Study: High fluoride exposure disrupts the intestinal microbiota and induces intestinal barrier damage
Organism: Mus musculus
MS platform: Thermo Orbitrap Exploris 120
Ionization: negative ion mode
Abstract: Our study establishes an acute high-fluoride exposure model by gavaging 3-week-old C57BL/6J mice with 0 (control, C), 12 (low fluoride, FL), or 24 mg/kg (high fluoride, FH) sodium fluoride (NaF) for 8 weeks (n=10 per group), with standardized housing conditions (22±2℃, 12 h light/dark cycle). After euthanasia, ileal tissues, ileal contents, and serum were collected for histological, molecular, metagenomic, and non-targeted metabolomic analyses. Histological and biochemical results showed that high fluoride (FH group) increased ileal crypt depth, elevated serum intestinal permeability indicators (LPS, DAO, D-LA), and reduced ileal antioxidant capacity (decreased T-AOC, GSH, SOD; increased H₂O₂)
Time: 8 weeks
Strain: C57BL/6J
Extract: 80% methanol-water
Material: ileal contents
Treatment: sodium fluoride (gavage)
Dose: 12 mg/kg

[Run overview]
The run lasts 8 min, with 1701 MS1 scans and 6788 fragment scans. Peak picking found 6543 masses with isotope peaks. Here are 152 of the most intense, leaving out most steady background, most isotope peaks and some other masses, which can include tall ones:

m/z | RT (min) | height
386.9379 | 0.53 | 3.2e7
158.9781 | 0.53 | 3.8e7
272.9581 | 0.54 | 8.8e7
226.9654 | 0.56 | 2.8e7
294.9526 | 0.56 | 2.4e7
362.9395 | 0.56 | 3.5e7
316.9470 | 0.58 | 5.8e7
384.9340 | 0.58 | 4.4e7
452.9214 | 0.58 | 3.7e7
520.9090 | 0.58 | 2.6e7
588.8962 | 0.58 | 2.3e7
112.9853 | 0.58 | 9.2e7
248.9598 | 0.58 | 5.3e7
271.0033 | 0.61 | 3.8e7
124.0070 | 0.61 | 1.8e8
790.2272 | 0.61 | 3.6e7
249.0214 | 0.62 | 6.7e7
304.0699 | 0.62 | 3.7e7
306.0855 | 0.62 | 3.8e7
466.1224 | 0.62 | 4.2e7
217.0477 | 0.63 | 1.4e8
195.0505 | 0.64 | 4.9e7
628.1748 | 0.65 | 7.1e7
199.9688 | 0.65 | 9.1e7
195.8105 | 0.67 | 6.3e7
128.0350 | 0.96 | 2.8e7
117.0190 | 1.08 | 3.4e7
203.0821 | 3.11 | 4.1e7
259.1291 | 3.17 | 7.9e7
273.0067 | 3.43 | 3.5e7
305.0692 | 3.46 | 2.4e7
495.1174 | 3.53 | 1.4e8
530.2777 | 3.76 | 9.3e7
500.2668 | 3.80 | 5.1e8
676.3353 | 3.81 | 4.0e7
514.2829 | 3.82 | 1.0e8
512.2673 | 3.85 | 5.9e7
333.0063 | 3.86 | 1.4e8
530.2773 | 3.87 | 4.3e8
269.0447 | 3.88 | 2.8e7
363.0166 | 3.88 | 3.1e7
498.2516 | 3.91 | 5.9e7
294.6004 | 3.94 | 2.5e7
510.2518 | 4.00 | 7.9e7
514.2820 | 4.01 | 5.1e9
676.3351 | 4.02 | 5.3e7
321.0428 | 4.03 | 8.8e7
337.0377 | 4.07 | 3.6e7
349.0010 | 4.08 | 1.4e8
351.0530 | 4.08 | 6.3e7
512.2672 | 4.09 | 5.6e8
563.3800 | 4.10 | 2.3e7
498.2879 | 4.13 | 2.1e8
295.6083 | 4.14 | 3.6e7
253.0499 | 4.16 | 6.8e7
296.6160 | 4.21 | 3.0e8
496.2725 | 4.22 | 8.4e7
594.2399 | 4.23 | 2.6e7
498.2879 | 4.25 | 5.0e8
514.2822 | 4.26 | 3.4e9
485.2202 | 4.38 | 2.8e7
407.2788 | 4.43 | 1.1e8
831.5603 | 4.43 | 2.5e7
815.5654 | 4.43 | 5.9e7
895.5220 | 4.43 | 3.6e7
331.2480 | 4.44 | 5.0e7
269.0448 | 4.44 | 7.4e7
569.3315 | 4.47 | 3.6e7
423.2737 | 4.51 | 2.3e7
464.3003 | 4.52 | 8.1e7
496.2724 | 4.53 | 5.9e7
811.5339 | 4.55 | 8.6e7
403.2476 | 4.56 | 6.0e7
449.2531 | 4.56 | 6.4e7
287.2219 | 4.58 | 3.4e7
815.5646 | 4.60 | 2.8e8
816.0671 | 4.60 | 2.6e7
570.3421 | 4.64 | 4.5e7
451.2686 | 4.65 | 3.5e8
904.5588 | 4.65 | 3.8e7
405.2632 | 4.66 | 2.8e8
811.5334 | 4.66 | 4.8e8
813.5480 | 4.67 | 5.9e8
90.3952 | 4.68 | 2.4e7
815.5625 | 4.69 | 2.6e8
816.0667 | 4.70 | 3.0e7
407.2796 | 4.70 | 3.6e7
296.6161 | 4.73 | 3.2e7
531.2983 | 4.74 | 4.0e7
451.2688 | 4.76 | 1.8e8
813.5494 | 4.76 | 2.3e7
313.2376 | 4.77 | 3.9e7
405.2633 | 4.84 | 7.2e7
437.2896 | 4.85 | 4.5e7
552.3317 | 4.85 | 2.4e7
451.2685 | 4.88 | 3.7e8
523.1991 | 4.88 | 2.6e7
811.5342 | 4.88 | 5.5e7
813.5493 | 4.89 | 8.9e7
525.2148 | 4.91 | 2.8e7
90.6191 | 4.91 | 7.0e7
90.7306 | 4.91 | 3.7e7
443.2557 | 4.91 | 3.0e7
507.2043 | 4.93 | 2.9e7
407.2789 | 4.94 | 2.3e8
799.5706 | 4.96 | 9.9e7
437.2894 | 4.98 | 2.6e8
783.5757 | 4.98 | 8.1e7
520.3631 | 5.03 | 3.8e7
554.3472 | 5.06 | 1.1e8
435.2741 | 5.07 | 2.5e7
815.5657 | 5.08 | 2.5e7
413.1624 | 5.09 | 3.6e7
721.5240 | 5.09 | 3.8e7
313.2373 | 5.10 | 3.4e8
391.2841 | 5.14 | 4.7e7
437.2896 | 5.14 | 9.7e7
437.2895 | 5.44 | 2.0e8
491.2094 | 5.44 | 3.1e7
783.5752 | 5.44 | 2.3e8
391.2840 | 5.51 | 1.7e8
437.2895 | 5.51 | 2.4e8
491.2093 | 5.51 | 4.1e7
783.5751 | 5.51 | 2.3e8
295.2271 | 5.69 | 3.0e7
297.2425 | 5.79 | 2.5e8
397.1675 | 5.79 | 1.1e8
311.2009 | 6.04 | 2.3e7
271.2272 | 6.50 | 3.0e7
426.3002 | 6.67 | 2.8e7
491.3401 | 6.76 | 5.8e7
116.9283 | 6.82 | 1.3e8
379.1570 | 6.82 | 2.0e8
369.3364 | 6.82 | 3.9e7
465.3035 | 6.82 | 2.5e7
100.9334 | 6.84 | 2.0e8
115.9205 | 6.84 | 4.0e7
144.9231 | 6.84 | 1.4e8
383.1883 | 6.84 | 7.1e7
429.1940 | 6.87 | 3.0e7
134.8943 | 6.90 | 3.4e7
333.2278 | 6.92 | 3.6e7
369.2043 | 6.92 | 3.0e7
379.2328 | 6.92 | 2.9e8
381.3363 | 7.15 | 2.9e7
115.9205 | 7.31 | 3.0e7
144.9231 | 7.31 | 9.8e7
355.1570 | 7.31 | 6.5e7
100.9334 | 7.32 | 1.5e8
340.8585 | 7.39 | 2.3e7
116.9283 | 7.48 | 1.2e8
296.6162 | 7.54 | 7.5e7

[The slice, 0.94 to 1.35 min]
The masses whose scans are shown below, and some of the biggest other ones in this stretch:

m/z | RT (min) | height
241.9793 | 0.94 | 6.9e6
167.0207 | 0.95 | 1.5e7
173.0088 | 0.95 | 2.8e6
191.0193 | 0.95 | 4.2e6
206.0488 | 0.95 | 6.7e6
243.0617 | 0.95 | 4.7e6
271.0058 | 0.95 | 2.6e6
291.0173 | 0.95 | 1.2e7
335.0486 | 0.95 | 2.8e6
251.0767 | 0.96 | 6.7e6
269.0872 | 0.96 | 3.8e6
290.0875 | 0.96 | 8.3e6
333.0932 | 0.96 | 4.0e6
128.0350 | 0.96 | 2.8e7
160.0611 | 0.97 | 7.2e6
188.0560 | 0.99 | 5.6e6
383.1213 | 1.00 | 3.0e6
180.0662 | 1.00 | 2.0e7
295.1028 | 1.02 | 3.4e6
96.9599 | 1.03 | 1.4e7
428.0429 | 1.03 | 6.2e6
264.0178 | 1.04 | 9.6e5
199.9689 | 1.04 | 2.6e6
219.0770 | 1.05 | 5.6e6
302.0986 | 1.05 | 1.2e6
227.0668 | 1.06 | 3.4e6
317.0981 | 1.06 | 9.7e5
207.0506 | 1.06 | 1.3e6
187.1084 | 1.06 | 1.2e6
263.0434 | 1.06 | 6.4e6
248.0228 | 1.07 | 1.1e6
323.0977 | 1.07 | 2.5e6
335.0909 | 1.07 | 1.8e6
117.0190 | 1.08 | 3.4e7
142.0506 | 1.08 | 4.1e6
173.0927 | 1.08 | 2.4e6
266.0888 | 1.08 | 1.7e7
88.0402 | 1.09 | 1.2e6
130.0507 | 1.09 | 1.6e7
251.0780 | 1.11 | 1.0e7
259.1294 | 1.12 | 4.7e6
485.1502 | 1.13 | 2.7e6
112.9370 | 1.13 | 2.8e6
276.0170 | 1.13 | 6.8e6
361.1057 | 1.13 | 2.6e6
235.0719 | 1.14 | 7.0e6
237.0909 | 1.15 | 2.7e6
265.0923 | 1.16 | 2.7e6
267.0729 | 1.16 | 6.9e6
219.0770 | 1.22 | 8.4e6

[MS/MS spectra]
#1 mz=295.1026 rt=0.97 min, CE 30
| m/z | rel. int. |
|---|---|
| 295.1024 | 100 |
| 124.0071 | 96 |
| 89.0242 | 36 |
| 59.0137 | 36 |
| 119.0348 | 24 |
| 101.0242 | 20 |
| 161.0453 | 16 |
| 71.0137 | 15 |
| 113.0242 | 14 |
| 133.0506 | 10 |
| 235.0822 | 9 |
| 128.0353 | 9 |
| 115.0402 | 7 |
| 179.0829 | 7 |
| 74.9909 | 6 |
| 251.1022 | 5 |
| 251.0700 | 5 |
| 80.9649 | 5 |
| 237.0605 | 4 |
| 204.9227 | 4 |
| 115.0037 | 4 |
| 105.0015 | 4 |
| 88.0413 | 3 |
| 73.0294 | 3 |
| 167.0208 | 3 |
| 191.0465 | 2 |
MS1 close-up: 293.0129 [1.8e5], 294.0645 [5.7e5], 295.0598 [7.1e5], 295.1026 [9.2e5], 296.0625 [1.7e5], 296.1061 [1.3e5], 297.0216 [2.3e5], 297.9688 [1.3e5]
Ion C11H19O9-, likely [M-H]- of C11H20O9; structure open. Estimated probability 0.83.
Peaks:
- 59.0137: C2H3O2-
- 71.0137: C3H3O2-
- 89.0242: C3H5O3-
- 101.0242: C4H5O3-
- 113.0242: C5H5O3-
- 115.0402: C5H7O3-
- 119.0348: C4H7O4-
- 133.0506: C5H9O4-
- 161.0453: C6H9O5-
- 235.0822: C9H15O7- (C2H4O2 lost)
- 237.0605: C8H13O8- (C3H6O lost)
- 295.1024: C11H19O9- (precursor)
Chance of each structure for C11H20O9 [M-H]-:
- OCC1OC(OC2COC(O)C(O)C2)C(O)C(O)C1O, p=0.15
- OCC1OC(OCC2OCC(O)C2O)C(O)C(O)C1O, p=0.06
- OCC1OC(CO)C(OC2OCC(O)C(O)C2O)C1O, p=0.06
- OCC1OC(OC2COCC(O)C2O)C(O)C(O)C1O, p=0.03
- none of these, p=0.70

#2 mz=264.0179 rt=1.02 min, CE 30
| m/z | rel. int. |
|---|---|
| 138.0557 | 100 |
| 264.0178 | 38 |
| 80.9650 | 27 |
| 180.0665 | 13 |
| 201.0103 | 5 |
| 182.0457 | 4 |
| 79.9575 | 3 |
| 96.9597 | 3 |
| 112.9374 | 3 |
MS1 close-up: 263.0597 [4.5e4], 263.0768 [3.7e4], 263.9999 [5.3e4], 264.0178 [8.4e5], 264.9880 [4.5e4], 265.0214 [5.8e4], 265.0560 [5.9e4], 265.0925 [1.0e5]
C8H10NO7S- fits the precursor's mass; [M-H]- of C8H11NO7S. Structure not assigned.
Peaks:
- 80.9650: HO3S-
- 138.0557: C7H8NO2-
- 264.0178: C8H10NO7S- (precursor)

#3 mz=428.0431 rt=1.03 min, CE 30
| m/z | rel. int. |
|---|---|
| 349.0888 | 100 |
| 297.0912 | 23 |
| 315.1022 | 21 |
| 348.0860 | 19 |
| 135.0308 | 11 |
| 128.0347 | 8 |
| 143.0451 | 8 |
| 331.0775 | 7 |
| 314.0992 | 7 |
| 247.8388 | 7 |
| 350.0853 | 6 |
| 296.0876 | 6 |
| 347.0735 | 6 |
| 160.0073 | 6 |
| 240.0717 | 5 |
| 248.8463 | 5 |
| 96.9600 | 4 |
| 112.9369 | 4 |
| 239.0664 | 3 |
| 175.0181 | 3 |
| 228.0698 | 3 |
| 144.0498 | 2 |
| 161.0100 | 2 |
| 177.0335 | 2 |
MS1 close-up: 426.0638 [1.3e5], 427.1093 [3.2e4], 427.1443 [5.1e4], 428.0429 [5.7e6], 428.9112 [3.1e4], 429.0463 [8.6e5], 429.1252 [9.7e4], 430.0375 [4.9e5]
Ion C12H18N3O10S2-, likely [M-H]- of C12H19N3O10S2; structure open. This scan alone may not settle the call. Estimated probability 0.92.
Peaks:
- 96.9600: HO4S-
- 112.9369: HO3S2-
- 128.0347: C5H6NO3-
- 135.0308: C5H11S2-
- 143.0451: C5H7N2O3-
- 160.0073: C5H6NO3S-
- 240.0717: C7H14NO8-
- 314.0992: C12H16N3O7-
- 331.0775: C12H15N2O9- (H3NOS2 lost)
- 348.0860: C12H18N3O7S- (SO3 lost)
- 349.0888: C12H17N2O10- (HNS2 lost)
Chance of each structure for C12H19N3O10S2 [M-H]-:
- CC(=O)NC(CCC(=O)NC(CSS(=O)(=O)O)C(=O)NCC(=O)O)C(=O)O (in silico), p=0.20
- none of these, p=0.80

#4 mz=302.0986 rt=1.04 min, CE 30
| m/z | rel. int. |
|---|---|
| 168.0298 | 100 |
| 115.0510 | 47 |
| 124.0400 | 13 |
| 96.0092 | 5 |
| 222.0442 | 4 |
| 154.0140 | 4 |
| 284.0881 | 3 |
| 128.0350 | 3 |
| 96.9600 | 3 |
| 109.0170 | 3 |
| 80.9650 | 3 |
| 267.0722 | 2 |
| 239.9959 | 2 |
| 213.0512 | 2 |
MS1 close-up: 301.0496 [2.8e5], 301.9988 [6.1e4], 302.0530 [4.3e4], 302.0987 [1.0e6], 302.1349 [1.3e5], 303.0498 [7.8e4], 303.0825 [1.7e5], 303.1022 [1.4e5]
Ion C11H16N3O7-, likely [M-H]- of C11H17N3O7; structure open. Estimated probability 0.99.
Peaks:
- 96.0092: C4H2NO2-
- 115.0510: C4H7N2O2-
- 124.0400: C6H6NO2-
- 168.0298: C7H6NO4-
Chance of each structure for C11H17N3O7 [M-H]-:
- CC(=O)NCC(=O)NC(CC(=O)O)C(=O)NC(C)C(=O)O (in silico), p=0.18
- none of these, p=0.82

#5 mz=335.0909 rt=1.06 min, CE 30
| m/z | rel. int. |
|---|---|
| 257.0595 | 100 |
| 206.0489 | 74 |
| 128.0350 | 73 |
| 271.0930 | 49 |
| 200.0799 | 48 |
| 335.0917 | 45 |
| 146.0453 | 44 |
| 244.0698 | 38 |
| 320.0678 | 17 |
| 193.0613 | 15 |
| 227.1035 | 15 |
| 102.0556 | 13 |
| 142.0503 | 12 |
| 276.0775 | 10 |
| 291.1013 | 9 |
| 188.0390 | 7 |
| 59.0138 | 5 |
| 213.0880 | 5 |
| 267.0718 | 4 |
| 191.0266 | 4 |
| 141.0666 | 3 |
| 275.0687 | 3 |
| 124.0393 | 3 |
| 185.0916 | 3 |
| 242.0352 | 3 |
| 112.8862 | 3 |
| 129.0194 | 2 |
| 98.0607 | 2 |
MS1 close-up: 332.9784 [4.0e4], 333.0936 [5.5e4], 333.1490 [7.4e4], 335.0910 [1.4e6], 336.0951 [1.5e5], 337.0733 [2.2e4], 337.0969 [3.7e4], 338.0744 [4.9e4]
Ion C12H19N2O7S-, likely [M-H]- of C12H20N2O7S; structure open. Estimated probability 1.00.
Peaks:
- 59.0138: C2H3O2-
- 102.0556: C4H8NO2-
- 128.0350: C5H6NO3-
- 142.0503: C6H8NO3-
- 146.0453: C5H8NO4-
- 188.0390: C7H10NO3S-
- 193.0613: C9H9N2O3-
- 200.0799: C8H12N2O4-•
- 206.0489: C7H12NO4S-
- 213.0880: C9H13N2O4-
- 227.1035: C10H15N2O4-
- 244.0698: C9H12N2O6-•
- 257.0595: C10H13N2O4S- (C2H6O3 lost)
- 271.0930: C11H15N2O6- (CH4OS lost)
- 291.1013: C11H19N2O5S- (CO2 lost)
- 320.0678: C11H16N2O7S-•
- 335.0917: C12H19N2O7S- (precursor)
Chance of each structure for C12H20N2O7S [M-H]-:
- CC(=O)NC(CCS(C)=O)C(=O)NC(CCC(=O)O)C(=O)O (in silico), p=0.18
- none of these, p=0.82

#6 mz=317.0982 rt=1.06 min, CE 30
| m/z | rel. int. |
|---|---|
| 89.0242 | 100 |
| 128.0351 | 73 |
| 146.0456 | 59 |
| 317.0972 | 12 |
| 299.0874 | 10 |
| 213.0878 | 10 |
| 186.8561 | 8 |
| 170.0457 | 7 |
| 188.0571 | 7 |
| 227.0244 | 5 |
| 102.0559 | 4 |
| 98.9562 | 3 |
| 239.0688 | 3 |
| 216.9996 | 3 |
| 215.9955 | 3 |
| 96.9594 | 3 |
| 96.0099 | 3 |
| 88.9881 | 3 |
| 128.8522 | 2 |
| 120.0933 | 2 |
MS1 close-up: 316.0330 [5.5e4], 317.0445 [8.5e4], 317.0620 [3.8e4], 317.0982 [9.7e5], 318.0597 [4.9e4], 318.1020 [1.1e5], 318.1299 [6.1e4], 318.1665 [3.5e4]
Ion C12H17N2O8-, likely [M-H]- of C12H18N2O8; structure open. Estimated probability 0.92.
Peaks:
- 89.0242: C3H5O3-
- 102.0559: C4H8NO2-
- 128.0351: C5H6NO3-
- 146.0456: C5H8NO4-
- 170.0457: C7H8NO4-
- 213.0878: C9H13N2O4-
- 299.0874: C12H15N2O7- (H2O lost)
- 317.0972: C12H17N2O8- (precursor)
Chance of each structure for C12H18N2O8 [M-H]-:
- CC(=O)NC(CCC(=O)NC(CCC(=O)O)C(=O)O)C(=O)O (in silico), p=0.14
- CC(=O)NC(CCC(=O)O)C(=O)NC(CCC(=O)O)C(=O)O, p=0.09
- none of these, p=0.77

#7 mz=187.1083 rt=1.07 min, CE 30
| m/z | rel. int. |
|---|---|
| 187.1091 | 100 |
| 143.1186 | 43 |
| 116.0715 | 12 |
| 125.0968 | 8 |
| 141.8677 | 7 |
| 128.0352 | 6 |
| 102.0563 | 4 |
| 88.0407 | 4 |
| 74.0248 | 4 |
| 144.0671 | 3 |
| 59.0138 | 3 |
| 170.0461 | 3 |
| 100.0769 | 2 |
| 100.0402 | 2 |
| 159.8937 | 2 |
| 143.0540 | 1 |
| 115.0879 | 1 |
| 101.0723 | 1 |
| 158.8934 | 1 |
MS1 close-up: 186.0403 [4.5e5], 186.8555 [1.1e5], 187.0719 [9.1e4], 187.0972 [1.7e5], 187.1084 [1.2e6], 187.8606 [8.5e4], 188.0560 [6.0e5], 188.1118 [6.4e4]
Composition C8H15N2O3-; not identified further. Estimated probability 1.00.
Peaks:
- 59.0138: C2H3O2-
- 74.0248: C2H4NO2-
- 88.0407: C3H6NO2- (C5H9NO lost)
- 100.0402: C4H6NO2- (C4H9NO lost)
- 100.0769: C5H10NO- (C3H5NO2 lost)
- 102.0563: C4H8NO2- (C4H7NO lost)
- 116.0715: C5H10NO2- (C3H5NO lost)
- 128.0352: C5H6NO3- (C3H9N lost)
- 143.1186: C7H15N2O- (CO2 lost)
- 144.0671: C6H10NO3- (C2H5N lost)
- 187.1091: C8H15N2O3- (precursor)

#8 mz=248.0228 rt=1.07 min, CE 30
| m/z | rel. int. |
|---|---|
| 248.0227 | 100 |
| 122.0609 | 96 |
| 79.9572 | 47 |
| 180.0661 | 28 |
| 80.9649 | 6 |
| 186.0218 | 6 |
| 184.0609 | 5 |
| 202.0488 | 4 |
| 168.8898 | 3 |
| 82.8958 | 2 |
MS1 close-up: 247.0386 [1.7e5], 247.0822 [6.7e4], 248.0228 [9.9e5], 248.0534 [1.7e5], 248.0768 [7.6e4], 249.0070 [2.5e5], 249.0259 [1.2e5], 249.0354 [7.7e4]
Best ion formula, uncertain: C8H10NO6S-. Estimated probability 0.78.
Peaks:
- 80.9649: HO3S-
- 122.0609: C7H8NO-
- 184.0609: C8H10NO4- (O2S lost)
- 186.0218: C7H8NO3S- (CH2O3 lost)
- 248.0227: C8H10NO6S- (precursor)

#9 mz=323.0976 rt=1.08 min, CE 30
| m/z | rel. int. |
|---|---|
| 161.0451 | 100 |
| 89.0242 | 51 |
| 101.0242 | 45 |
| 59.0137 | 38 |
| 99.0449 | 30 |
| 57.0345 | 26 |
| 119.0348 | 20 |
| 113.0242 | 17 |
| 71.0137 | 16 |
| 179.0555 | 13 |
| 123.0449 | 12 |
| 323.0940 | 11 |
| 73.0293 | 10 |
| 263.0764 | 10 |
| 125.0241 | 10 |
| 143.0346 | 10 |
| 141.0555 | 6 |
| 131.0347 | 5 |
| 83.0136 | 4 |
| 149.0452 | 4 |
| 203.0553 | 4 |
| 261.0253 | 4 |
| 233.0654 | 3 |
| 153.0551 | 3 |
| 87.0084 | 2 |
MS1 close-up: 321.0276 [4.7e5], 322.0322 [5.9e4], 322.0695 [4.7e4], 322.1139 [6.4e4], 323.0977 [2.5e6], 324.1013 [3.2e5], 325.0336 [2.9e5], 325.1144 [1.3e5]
Composition C12H19O10-; not identified further. Estimated probability 1.00.
Peaks:
- 57.0345: C3H5O-
- 59.0137: C2H3O2-
- 71.0137: C3H3O2-
- 73.0293: C3H5O2-
- 83.0136: C4H3O2-
- 89.0242: C3H5O3-
- 99.0449: C5H7O2-
- 101.0242: C4H5O3-
- 113.0242: C5H5O3-
- 119.0348: C4H7O4-
- 123.0449: C7H7O2-
- 125.0241: C6H5O3-
- 131.0347: C5H7O4-
- 141.0555: C7H9O3-
- 143.0346: C6H7O4-
- 161.0451: C6H9O5-
- 179.0555: C6H11O6-
- 263.0764: C10H15O8- (C2H4O2 lost)
- 323.0940: C12H19O10- (precursor)

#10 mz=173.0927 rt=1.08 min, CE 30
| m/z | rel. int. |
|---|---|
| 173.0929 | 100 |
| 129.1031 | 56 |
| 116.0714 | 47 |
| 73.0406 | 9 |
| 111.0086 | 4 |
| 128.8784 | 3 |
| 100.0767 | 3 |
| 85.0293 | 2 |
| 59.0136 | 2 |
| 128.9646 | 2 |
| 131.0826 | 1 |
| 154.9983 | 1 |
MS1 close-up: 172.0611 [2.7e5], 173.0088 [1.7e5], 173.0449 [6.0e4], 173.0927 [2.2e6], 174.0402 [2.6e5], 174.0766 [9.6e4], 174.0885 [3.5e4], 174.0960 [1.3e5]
Composition C7H13N2O3-; not identified further. Estimated probability 1.00. Class: Carboxylic acids and derivatives. May be an in-source fragment.
Peaks:
- 73.0406: C2H5N2O-
- 100.0767: C5H10NO- (C2H3NO2 lost)
- 116.0714: C5H10NO2- (C2H3NO lost)
- 129.1031: C6H13N2O- (CO2 lost)
- 173.0929: C7H13N2O3- (precursor)

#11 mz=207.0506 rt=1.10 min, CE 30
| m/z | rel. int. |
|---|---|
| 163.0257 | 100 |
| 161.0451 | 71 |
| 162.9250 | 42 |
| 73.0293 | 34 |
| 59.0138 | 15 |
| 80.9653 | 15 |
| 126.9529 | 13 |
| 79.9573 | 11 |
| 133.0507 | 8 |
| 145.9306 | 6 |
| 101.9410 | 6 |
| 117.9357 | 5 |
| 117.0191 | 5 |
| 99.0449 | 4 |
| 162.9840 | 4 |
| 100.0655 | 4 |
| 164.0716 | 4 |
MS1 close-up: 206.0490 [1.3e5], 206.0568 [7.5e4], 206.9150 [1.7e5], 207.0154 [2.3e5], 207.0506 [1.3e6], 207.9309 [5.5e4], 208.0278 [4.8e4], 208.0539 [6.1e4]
Composition C7H11O7-; not identified further.

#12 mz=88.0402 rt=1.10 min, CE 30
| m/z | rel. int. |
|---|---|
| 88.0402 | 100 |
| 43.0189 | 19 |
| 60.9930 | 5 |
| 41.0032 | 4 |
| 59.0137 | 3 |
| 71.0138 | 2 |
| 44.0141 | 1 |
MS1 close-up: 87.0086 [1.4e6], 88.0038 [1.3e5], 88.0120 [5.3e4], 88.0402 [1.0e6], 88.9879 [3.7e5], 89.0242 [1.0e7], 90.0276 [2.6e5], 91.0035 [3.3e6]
Composition C3H6NO2-; not identified further. May be an in-source fragment. Estimated probability 1.00.
Peaks:
- 41.0032: C2HO- (CH5NO lost)
- 43.0189: C2H3O- (CH3NO lost)
- 59.0137: C2H3O2- (CH3N lost)
- 71.0138: C3H3O2- (NH3 lost)
- 88.0402: C3H6NO2- (precursor)

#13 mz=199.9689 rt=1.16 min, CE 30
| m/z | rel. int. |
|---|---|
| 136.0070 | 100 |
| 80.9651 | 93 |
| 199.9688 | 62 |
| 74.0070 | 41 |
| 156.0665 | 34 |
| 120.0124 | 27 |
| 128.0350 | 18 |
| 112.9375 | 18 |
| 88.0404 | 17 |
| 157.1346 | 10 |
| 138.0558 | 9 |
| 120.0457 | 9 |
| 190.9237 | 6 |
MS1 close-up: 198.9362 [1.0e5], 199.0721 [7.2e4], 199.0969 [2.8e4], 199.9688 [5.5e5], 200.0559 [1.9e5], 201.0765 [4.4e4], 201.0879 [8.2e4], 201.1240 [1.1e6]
Formula C3H7NO5S2, ion [M-H]-. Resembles Cysteine-S-sulfate (NC(CSS(=O)(=O)O)C(=O)O) but not peak for peak; possibly an isomer.
Peaks:
- 74.0070: C2H4NS-
- 80.9651: HO3S-
- 112.9375: HO3S2- (C3H5NO2 lost)
- 120.0124: C3H6NO2S- (SO3 lost)
- 136.0070: C3H6NO3S- (O2S lost)
- 199.9688: C3H6NO5S2- (precursor)

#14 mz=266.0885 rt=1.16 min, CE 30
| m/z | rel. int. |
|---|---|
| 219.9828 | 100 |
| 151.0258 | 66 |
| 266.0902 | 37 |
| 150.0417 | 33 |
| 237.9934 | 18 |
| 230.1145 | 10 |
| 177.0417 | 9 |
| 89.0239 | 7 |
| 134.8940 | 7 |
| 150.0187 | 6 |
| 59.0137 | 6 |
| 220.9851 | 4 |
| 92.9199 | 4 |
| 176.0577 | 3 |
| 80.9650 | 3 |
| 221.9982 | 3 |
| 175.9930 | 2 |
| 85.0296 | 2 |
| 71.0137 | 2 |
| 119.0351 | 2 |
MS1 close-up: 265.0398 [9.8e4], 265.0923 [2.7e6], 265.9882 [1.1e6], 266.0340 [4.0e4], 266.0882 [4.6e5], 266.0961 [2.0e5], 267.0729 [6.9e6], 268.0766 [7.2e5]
[M-H]- of C10H13N5O4; best candidate, uncertain: 2'-Deoxyguanosine, N=c1nc(O)c2ncn(C3CC(O)C(CO)O3)c2[nH]1. The spectrum may be mixed.

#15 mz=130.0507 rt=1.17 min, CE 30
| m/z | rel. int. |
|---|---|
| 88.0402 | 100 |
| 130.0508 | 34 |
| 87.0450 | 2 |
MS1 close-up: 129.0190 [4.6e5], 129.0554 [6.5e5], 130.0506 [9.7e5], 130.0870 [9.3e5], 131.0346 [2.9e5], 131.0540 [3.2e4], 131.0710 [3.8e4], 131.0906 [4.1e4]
Ion C5H8NO3-, likely [M-H]- of C5H9NO3; structure open. Estimated probability 0.96. Class: Carboxylic acids and derivatives.
Peaks:
- 88.0402: C3H6NO2- (C2H2O lost)
- 130.0508: C5H8NO3- (precursor)
Chance of each structure for C5H9NO3 [M-H]-:
- N-acetylalanine, CC(=O)NC(C)C(=O)O, p=0.50
- N-Acetyl-beta-alanine, CC(=O)NCCC(=O)O, p=0.17
- none of these, p=0.33

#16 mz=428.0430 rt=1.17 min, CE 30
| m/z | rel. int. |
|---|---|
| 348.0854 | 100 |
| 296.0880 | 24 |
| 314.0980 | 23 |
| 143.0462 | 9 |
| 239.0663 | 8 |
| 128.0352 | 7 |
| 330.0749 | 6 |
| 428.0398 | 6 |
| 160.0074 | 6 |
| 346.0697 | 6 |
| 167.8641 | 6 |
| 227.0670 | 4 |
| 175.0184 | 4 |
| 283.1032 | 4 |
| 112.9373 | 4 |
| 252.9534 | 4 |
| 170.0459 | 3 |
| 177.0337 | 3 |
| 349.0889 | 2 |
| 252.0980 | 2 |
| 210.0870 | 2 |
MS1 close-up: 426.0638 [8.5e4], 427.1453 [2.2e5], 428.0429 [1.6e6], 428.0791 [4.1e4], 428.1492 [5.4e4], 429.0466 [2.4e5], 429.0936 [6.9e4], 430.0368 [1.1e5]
Ion C12H18N3O10S2-, likely [M-H]- of C12H19N3O10S2; structure open. Estimated probability 0.99.
Peaks:
- 128.0352: C5H6NO3-
- 143.0462: C5H7N2O3-
- 160.0074: C5H6NO3S-
- 239.0663: C10H11N2O5-
- 314.0980: C12H16N3O7-
- 330.0749: C12H16N3O6S- (H2O4S lost)
- 346.0697: C12H16N3O7S- (H2O3S lost)
- 348.0854: C12H18N3O7S- (SO3 lost)
- 428.0398: C12H18N3O10S2- (precursor)
Chance of each structure for C12H19N3O10S2 [M-H]-:
- CC(=O)NC(CCC(=O)NC(CSS(=O)(=O)O)C(=O)NCC(=O)O)C(=O)O (in silico), p=0.22
- none of these, p=0.78

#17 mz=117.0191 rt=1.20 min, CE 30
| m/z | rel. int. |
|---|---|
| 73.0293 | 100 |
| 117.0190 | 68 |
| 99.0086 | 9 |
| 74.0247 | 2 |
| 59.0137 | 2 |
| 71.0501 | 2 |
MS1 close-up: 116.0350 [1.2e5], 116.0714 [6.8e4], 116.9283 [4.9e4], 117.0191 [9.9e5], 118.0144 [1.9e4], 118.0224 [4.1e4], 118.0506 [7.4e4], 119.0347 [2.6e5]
Composition C4H5O4-; not identified further. Estimated probability 1.00.
Peaks:
- 73.0293: C3H5O2- (CO2 lost)
- 99.0086: C4H3O3- (H2O lost)
- 117.0190: C4H5O4- (precursor)

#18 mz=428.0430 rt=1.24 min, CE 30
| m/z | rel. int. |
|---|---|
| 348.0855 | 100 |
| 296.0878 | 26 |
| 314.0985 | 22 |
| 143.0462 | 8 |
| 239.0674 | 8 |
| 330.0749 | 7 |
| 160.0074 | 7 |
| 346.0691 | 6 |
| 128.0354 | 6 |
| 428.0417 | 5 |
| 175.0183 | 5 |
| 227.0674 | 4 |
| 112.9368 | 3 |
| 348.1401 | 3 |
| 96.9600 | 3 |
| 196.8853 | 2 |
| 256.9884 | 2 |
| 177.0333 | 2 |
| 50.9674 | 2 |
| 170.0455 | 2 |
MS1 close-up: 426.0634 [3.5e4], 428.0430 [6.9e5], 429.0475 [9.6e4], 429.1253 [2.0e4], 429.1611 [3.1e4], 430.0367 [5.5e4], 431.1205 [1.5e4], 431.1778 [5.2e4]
Ion C12H18N3O10S2-, likely [M-H]- of C12H19N3O10S2; structure open. Estimated probability 0.99. Class: Carboxylic acids and derivatives.
Peaks:
- 128.0354: C5H6NO3-
- 143.0462: C5H7N2O3-
- 160.0074: C5H6NO3S-
- 175.0183: C5H7N2O3S-
- 314.0985: C12H16N3O7-
- 330.0749: C12H16N3O6S- (H2O4S lost)
- 348.0855: C12H18N3O7S- (SO3 lost)
- 428.0417: C12H18N3O10S2- (precursor)
Chance of each structure for C12H19N3O10S2 [M-H]-:
- CC(=O)NC(CCC(=O)NC(CSS(=O)(=O)O)C(=O)NCC(=O)O)C(=O)O (in silico), p=0.22
- none of these, p=0.78

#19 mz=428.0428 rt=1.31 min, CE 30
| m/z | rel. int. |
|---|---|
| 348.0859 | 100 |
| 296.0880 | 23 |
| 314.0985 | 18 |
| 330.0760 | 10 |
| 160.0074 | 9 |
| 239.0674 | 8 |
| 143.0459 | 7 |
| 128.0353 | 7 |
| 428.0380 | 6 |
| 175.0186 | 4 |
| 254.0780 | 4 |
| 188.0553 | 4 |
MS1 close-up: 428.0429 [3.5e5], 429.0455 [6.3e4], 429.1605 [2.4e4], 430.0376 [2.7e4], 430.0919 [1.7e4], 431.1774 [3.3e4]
Ion C12H18N3O10S2-, likely [M-H]- of C12H19N3O10S2; structure open. Estimated probability 0.99.
Peaks:
- 128.0353: C5H6NO3-
- 143.0459: C5H7N2O3-
- 160.0074: C5H6NO3S-
- 175.0186: C5H7N2O3S-
- 314.0985: C12H16N3O7-
- 330.0760: C12H16N3O6S- (H2O4S lost)
- 348.0859: C12H18N3O7S- (SO3 lost)
- 428.0380: C12H18N3O10S2- (precursor)
Chance of each structure for C12H19N3O10S2 [M-H]-:
- CC(=O)NC(CCC(=O)NC(CSS(=O)(=O)O)C(=O)NCC(=O)O)C(=O)O (in silico), p=0.22
- none of these, p=0.78

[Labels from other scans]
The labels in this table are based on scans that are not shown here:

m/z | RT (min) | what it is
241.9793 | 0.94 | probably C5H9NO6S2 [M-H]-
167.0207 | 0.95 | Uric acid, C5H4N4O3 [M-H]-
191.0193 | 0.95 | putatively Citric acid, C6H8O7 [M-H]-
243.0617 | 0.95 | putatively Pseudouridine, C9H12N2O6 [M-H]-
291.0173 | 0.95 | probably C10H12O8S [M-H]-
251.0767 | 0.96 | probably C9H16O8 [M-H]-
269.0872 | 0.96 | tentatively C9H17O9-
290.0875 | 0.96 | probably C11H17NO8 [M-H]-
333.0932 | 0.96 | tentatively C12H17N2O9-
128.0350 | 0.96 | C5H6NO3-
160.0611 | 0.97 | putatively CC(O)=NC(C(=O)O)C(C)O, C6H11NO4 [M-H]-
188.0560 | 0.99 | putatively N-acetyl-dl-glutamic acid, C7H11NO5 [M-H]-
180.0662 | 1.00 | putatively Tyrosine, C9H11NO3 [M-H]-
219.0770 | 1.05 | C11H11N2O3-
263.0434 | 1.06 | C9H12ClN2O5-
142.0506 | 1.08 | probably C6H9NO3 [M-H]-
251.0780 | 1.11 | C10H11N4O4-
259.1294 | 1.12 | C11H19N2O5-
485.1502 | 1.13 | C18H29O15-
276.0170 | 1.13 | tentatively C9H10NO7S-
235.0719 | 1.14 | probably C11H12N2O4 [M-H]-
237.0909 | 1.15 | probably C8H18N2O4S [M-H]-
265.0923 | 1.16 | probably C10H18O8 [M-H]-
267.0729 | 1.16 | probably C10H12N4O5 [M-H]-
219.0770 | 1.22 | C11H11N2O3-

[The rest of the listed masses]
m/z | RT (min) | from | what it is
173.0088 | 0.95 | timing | probably [M-H-H2O]- of the molecule that gives 191.0193 (putatively Citric acid)
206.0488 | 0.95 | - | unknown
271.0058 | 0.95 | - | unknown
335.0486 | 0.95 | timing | probably [2M-H]- of the molecule that gives 167.0207 (Uric acid)
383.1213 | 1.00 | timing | probably [2M+Na-2H]- of the molecule that gives 180.0662 (putatively Tyrosine)
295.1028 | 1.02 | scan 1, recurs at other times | probably C11H20O9 [M-H]- (perhaps background, or a peak's tail)
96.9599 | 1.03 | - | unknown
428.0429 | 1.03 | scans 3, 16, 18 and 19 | probably C12H19N3O10S2 [M-H]-
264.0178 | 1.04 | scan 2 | probably C8H11NO7S [M-H]-
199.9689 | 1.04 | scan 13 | tentatively Cysteine-S-sulfate or an isomer, C3H7NO5S2 [M-H]-
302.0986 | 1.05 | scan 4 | probably C11H17N3O7 [M-H]-
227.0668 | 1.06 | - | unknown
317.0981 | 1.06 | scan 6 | probably C12H18N2O8 [M-H]-
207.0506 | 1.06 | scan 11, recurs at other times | probably C7H11O7- (perhaps background, or a peak's tail)
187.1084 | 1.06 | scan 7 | C8H15N2O3-
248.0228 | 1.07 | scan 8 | tentatively C8H10NO6S-
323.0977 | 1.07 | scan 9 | C12H19O10-
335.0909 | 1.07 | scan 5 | probably C12H20N2O7S [M-H]-
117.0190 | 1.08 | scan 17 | C4H5O4-
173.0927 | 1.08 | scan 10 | C7H13N2O3-
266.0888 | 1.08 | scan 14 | tentatively 2'-Deoxyguanosine, C10H13N5O4 [M-H]- (the spectrum may be mixed)
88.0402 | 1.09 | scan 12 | C3H6NO2-
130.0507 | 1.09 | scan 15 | probably C5H9NO3 [M-H]-
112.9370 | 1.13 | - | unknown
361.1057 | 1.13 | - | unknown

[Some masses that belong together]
- At 0.95 min, 2 masses probably come from one molecule, Uric acid (C5H4N4O3): 167.0207 [M-H]- and 335.0486 [2M-H]-.
- At 0.95 min, 2 masses probably come from one molecule, putatively Citric acid (C6H8O7): 191.0193 [M-H]- and 173.0088 [M-H-H2O]-.
- At 1.00 min, 2 masses probably come from one molecule, putatively Tyrosine (C9H11NO3): 180.0662 [M-H]- and 383.1213 [2M+Na-2H]-.